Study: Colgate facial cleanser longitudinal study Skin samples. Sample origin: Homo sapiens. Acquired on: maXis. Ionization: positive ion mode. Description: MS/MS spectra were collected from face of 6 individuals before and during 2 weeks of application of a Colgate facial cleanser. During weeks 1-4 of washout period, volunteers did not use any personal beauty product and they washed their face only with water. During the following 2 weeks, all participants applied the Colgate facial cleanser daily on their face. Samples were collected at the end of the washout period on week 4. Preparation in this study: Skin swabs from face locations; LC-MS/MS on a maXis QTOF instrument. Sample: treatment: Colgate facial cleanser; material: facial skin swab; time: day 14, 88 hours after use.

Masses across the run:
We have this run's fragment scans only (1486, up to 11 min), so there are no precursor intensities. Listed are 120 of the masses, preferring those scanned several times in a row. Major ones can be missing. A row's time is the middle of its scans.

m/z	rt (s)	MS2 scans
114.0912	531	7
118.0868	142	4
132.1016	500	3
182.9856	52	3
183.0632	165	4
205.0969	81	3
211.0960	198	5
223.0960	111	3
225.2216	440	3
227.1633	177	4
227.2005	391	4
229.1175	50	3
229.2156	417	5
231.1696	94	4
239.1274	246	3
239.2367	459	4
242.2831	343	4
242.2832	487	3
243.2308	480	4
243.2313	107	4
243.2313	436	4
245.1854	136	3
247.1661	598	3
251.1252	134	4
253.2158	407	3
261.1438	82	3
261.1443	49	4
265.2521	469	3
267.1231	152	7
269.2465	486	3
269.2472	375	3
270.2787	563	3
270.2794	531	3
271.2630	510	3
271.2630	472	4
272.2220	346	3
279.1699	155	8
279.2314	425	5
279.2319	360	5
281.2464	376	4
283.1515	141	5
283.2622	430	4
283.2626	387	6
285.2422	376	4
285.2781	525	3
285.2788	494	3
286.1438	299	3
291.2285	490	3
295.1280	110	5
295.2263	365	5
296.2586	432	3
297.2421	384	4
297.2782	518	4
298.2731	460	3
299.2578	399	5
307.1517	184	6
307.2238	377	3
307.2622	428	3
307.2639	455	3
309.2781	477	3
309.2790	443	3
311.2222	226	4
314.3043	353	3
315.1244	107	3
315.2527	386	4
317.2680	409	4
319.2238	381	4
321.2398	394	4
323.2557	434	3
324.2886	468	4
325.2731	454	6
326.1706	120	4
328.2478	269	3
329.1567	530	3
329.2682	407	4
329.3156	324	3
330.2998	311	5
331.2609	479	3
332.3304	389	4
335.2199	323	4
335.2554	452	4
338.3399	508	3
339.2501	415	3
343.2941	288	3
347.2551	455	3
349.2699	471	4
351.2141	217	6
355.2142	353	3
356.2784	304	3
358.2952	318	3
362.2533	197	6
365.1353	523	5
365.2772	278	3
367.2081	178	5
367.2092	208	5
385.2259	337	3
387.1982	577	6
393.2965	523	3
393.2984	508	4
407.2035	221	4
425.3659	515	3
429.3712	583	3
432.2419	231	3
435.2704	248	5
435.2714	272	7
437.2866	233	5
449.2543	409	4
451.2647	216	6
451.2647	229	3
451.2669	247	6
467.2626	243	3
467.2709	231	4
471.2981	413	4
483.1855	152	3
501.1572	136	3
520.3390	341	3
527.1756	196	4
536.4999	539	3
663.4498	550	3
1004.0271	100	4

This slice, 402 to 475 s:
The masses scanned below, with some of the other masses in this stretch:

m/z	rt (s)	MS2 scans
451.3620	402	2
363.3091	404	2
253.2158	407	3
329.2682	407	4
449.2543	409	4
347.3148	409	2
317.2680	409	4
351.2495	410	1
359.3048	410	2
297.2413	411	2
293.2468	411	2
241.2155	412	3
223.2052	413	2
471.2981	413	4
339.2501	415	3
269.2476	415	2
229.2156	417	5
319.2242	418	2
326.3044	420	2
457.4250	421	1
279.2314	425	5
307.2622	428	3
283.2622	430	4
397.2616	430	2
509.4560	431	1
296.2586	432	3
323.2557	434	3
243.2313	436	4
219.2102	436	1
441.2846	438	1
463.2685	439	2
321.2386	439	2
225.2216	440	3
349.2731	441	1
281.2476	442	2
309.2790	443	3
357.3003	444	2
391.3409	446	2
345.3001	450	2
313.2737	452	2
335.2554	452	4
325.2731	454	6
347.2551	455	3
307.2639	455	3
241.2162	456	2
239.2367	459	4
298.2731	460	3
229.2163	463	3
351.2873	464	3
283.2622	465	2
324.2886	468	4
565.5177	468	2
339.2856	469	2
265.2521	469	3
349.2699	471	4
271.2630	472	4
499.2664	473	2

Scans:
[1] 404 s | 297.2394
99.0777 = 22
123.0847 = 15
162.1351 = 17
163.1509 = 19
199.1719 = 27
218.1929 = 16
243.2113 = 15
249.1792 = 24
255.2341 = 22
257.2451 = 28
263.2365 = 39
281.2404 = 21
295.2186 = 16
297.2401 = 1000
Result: Ion formula C18H33O3+; adduct and structure open. A better scan would help confirm this.

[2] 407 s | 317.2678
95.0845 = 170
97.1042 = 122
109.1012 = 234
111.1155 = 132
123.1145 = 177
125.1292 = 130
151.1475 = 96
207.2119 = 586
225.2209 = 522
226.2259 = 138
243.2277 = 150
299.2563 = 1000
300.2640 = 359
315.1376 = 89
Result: Ion formula C18H37O4+; adduct and structure open. Confidence 1.00. Likely class: Glycerolipids.
Peak assignments: 95.0845 C7H11+; 109.1012 C8H13+; 111.1155 C8H15+; 151.1475 C11H19+; 207.2119 C15H27+; 225.2209 C15H29O+ loss of C3H8O3; 299.2563 C18H35O3+ loss of H2O

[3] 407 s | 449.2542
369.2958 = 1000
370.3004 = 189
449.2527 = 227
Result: [M+Na]+ of C20H42O7S; probably 2-[2-(2-tetradecoxyethoxy)ethoxy]ethyl hydrogen sulfate, CCCCCCCCCCCCCCOCCOCCOCCOS(=O)(=O)O or a near isomer. Confidence 0.79. Likely class: Organic sulfuric acids and derivatives.
Peak assignments: 369.2958 C20H42NaO4+ loss of SO3; 449.2527 precursor

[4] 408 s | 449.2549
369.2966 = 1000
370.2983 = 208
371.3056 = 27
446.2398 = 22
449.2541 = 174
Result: [M+Na]+ of C20H42O7S; probably 2-[2-(2-tetradecoxyethoxy)ethoxy]ethyl hydrogen sulfate, CCCCCCCCCCCCCCOCCOCCOCCOS(=O)(=O)O or a near isomer. Confidence 0.79. Likely class: Organic sulfuric acids and derivatives.
Peak assignments: 369.2966 C20H42NaO4+ loss of SO3; 449.2541 precursor

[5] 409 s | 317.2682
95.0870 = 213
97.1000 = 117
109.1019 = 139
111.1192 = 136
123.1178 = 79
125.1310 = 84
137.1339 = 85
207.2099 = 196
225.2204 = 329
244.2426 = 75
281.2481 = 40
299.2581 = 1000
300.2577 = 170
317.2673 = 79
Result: Probably MG 15:0, C18H36O4, as [M+H]+. Confidence 0.79.
Peak assignments: 97.1000 C7H13+; 109.1019 C8H13+; 123.1178 C9H15+; 125.1310 C9H17+ loss of C9H20O4; 207.2099 C15H27+; 225.2204 C15H29O+ loss of C3H8O3; 281.2481 C18H33O2+ loss of 2 H2O; 299.2581 C18H35O3+ loss of H2O; 317.2673 precursor

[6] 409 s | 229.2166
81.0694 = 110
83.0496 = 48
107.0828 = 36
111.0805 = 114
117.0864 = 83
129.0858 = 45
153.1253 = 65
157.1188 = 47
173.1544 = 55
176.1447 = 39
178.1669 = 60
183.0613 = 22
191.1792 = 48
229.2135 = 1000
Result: Neutral losses: C4H8 to 173.1544. Small ions: 173.1544 C10H21O2+.

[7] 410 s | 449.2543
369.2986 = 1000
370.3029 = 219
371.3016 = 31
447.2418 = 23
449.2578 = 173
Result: [M+Na]+ of C20H42O7S; probably 2-[2-(2-tetradecoxyethoxy)ethoxy]ethyl hydrogen sulfate, CCCCCCCCCCCCCCOCCOCCOCCOS(=O)(=O)O or a near isomer. Confidence 0.79. Likely class: Organic sulfuric acids and derivatives.
Peak assignments: 369.2986 C20H42NaO4+ loss of SO3; 449.2578 precursor

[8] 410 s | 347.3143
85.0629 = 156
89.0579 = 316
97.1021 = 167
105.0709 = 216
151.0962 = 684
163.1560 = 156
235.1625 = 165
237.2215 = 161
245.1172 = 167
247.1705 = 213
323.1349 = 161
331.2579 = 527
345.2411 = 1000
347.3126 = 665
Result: Ion formula C20H43O4+; adduct and structure open. A better scan would help confirm this. Much of the strong signal is not assigned to this ion.

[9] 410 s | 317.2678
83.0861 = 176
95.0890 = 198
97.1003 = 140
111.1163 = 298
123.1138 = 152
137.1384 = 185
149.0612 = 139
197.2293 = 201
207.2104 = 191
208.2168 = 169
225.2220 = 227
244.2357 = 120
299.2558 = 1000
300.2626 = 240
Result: C18H37O4+; most likely C18H36O4 as [M+H]+. No structure assigned. Confidence 0.84.
Peak assignments: 83.0861 C6H11+; 97.1003 C7H13+; 111.1163 C8H15+; 207.2104 C15H27+; 225.2220 C15H29O+ loss of C3H8O3; 299.2558 C18H35O3+ loss of H2O

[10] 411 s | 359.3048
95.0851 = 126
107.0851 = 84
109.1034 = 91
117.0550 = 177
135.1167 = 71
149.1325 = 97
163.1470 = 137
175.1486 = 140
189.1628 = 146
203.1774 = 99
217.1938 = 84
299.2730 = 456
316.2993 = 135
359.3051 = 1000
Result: C23H39N2O+; most likely C23H38N2O as [M+H]+. No structure assigned. Confidence 0.80.
Peak assignments: 95.0851 C7H11+; 107.0851 C8H11+; 135.1167 C10H15+; 149.1325 C11H17+; 163.1470 C12H19+ loss of C11H20N2O; 175.1486 C13H19+ loss of C10H20N2O; 189.1628 C14H21+ loss of C9H18N2O; 203.1774 C15H23+ loss of C8H16N2O; 217.1938 C16H25+ loss of C7H14N2O; 299.2730 C22H35+ loss of CH4N2O; 316.2993 C22H38N+ loss of HNCO; 359.3051 precursor

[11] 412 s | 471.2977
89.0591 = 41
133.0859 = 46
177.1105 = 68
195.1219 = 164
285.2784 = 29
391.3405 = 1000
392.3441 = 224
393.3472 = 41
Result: [M+H]+ of C22H46O8S; probably CCCCCCCCCCCCCCOCCOCCOCCOCCOS(=O)(=O)O or a near isomer. Confidence 0.72. Likely class: Organic sulfuric acids and derivatives.
Peak assignments: 89.0591 C4H9O2+; 133.0859 C6H13O3+; 177.1105 C8H17O4+; 195.1219 C8H19O5+; 391.3405 C22H47O5+ loss of SO3

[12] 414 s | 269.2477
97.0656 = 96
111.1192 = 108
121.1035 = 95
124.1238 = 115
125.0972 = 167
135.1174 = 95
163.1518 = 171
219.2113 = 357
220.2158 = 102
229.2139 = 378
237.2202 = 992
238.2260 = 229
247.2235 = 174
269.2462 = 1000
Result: Ion formula C17H33O2+; adduct and structure open. Confidence 1.00. Likely class: Fatty Acyls.
Peak assignments: 97.0656 C6H9O+ loss of C11H24O; 125.0972 C8H13O+ loss of C9H20O; 135.1174 C10H15+; 219.2113 C16H27+; 237.2202 C16H29O+ loss of CH4O; 269.2462 precursor

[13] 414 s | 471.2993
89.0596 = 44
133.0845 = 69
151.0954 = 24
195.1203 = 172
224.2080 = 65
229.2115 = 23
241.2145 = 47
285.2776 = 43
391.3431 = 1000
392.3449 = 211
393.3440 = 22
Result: Tentatively CCCCCCCCCCCCCCOCCOCCOCCOCCOS(=O)(=O)O or a related isomer (C22H46O8S, [M+H]+). Confidence 0.69. Likely class: Organic sulfuric acids and derivatives.
Peak assignments: 89.0596 C4H9O2+; 133.0845 C6H13O3+; 195.1203 C12H19S+; 241.2145 C15H29O2+; 285.2776 C18H37O2+ loss of C4H10O6S; 391.3431 C22H47O5+ loss of SO3

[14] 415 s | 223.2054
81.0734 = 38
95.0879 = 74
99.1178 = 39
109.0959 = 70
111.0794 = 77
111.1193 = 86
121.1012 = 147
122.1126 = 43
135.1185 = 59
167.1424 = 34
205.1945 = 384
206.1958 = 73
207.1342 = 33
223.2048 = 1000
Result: Ion formula C15H27O+; adduct and structure open. A better scan would help confirm this. Confidence 0.98.
Peak assignments: 99.1178 C7H15+ loss of C8H12O; 111.0794 C7H11O+ loss of C8H16; 121.1012 C9H13+ loss of C6H14O; 167.1424 C11H19O+ loss of C4H8; 205.1945 C15H25+ loss of H2O; 223.2048 precursor

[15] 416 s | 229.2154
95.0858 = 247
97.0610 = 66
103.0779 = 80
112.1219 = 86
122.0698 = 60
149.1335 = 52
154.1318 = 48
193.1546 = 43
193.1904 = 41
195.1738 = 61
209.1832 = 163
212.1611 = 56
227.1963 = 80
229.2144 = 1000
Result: C14H29O2+; most likely C14H28O2 as [M+H]+. No structure assigned.

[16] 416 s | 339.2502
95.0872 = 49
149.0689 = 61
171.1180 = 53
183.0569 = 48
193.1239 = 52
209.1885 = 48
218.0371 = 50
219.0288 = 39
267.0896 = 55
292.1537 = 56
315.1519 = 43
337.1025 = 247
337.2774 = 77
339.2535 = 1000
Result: Best ion formula, uncertain: C20H35O4+. A better scan would help confirm this.

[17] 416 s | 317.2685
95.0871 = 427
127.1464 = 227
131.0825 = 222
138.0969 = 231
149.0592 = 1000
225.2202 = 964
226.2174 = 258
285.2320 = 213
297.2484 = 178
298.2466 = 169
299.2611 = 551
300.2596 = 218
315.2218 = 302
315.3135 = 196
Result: Ion formula C18H37O4+; adduct and structure open.

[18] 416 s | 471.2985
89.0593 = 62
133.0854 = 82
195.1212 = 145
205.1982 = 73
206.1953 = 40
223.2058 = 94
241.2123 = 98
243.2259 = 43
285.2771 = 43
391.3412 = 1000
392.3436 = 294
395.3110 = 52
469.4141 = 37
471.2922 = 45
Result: Tentatively CCCCCCCCCCCCCCOCCOCCOCCOCCOS(=O)(=O)O or a related isomer (C22H46O8S, [M+H]+). Confidence 0.66. Likely class: Organic sulfuric acids and derivatives. A better scan would help confirm this.
Peak assignments: 89.0593 C4H9O2+; 133.0854 C6H13O3+; 223.2058 C15H27O+; 285.2771 C18H37O2+ loss of C4H10O6S; 391.3412 C22H47O5+ loss of SO3; 471.2922 precursor

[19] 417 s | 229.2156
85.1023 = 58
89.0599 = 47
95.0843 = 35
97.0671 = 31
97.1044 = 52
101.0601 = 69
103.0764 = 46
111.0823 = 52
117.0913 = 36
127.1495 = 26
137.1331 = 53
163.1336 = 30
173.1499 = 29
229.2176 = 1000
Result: Ion formula C14H29O2+; adduct and structure open.

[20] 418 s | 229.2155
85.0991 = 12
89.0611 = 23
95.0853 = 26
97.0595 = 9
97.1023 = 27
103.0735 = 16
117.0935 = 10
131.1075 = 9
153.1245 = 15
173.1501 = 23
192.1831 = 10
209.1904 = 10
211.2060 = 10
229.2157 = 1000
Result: Ion formula C14H29O2+; adduct and structure open.

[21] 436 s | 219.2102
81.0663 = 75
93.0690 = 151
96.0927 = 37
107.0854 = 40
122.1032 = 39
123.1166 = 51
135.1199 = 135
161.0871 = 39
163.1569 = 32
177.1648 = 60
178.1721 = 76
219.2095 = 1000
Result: Ion formula C16H27+; adduct and structure open. May be an in-source fragment. Confidence 0.95.
Peak assignments: 93.0690 C7H9+ loss of C9H18; 107.0854 C8H11+ loss of C8H16; 123.1166 C9H15+ loss of C7H12; 177.1648 C13H21+ loss of C3H6; 219.2095 precursor

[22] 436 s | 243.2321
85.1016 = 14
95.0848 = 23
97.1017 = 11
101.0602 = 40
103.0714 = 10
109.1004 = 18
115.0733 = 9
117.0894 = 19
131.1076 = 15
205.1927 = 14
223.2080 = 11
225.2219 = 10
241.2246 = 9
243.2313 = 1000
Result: Ion formula C15H31O2+; adduct and structure open. A better scan would help confirm this.

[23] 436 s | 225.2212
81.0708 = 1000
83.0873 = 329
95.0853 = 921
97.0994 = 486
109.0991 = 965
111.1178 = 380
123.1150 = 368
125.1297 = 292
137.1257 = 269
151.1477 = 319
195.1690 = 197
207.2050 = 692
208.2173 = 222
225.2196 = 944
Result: Ion formula C15H29O+; adduct and structure open. A better scan would help confirm this.

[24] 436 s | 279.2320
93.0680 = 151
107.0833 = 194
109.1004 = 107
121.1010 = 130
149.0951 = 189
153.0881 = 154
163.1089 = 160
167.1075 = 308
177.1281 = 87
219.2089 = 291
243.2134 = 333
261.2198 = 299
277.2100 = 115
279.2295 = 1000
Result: Ion formula C18H31O2+; adduct and structure open. A better scan would help confirm this.

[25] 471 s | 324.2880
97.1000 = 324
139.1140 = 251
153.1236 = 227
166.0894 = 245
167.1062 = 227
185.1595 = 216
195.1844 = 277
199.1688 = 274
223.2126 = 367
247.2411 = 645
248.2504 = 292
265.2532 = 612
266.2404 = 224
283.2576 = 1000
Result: Best ion formula, uncertain: C20H38NO2+. Much of the strong signal is not assigned to this ion.

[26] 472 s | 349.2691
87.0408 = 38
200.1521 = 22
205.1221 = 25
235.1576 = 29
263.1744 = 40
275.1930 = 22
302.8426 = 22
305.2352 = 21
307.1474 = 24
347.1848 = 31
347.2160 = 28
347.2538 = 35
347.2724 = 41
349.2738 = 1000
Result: Best ion formula, uncertain: C20H38NaO3+. Another ion of the same compound would help confirm this.

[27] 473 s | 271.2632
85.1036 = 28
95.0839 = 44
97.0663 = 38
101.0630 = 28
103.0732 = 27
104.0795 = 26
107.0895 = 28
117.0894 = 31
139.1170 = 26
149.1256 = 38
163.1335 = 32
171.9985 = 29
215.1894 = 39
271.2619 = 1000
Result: Best ion formula, uncertain: C17H35O2+.

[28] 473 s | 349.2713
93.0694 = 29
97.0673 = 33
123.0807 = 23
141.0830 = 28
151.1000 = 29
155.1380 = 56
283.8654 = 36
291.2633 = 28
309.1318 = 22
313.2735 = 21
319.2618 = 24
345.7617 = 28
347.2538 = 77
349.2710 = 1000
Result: Best ion formula, uncertain: C22H37O3+. A better scan would help confirm this.

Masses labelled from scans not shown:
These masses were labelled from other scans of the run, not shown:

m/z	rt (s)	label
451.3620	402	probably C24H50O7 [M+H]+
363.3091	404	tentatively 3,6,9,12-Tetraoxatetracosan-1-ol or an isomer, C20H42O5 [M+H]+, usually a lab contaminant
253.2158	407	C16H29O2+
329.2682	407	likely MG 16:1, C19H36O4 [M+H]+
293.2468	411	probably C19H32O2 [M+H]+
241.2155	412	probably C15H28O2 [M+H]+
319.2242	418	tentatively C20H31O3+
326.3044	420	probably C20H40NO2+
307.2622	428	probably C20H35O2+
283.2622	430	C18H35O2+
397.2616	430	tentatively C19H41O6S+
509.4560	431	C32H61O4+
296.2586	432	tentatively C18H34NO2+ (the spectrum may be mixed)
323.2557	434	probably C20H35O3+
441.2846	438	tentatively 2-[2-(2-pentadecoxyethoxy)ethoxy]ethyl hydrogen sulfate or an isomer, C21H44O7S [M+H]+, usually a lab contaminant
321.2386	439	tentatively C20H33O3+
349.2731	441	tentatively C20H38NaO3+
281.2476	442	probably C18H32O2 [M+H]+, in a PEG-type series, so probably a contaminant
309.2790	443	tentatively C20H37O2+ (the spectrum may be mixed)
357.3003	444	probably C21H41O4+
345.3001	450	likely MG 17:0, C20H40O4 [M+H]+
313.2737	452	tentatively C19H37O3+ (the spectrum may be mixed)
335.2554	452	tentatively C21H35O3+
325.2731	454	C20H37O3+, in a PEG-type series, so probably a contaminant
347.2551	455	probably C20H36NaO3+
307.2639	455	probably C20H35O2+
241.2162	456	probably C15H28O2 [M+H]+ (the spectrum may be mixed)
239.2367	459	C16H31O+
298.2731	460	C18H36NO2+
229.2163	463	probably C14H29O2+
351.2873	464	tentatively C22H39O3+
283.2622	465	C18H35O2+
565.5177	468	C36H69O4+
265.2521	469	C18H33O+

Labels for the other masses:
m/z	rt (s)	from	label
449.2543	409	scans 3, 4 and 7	likely 2-[2-(2-tetradecoxyethoxy)ethoxy]ethyl hydrogen sulfate or an isomer, C20H42O7S [M+Na]+, usually a lab contaminant
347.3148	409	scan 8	probably C20H43O4+ (the spectrum may be mixed)
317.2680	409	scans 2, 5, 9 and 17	likely MG 15:0, C18H36O4 [M+H]+
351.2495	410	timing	probably [M+Na]+ of the molecule that gives 329.2682 (likely MG 16:1)
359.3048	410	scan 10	probably C23H38N2O [M+H]+
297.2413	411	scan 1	probably C18H33O3+
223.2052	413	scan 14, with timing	probably [M+H-H2O]+ of the molecule that gives 241.2155 (C15H28O2)
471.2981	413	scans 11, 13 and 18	likely CCCCCCCCCCCCCCOCCOCCOCCOCCOS(=O)(=O)O or an isomer, C22H46O8S [M+H]+, usually a lab contaminant
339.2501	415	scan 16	tentatively C20H35O4+
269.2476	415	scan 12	C17H33O2+
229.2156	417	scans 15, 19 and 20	probably C14H28O2 [M+H]+
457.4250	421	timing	probably [2M+H]+ of the molecule that gives 229.2156 (C14H28O2)
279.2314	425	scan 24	probably C18H31O2+
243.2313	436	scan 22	probably C15H31O2+
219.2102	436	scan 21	C16H27+
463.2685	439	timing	probably [M+Na]+ of the molecule that gives 441.2846 (C21H44O7S), usually a lab contaminant
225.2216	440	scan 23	probably C15H29O+
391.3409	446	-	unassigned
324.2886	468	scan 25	tentatively C20H38NO2+ (the spectrum may be mixed)
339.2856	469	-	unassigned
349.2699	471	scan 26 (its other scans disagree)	tentatively C20H38NaO3+
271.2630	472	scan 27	tentatively C17H35O2+
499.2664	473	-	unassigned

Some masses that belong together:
- At 407 s, 2 masses probably come from one molecule, likely MG 16:1 (C19H36O4): 329.2682 [M+H]+ and 351.2495 [M+Na]+.
- At 412 s, 2 masses probably come from one molecule, C15H28O2: 241.2155 [M+H]+ and 223.2052 [M+H-H2O]+.
- At 417 s, 2 masses probably come from one molecule, C14H28O2: 229.2156 [M+H]+ and 457.4250 [2M+H]+.
- At 438 s, 2 masses probably come from one molecule, tentatively 2-[2-(2-pentadecoxyethoxy)ethoxy]ethyl hydrogen sulfate or an isomer (C21H44O7S), usually a lab contaminant: 441.2846 [M+H]+ and 463.2685 [M+Na]+.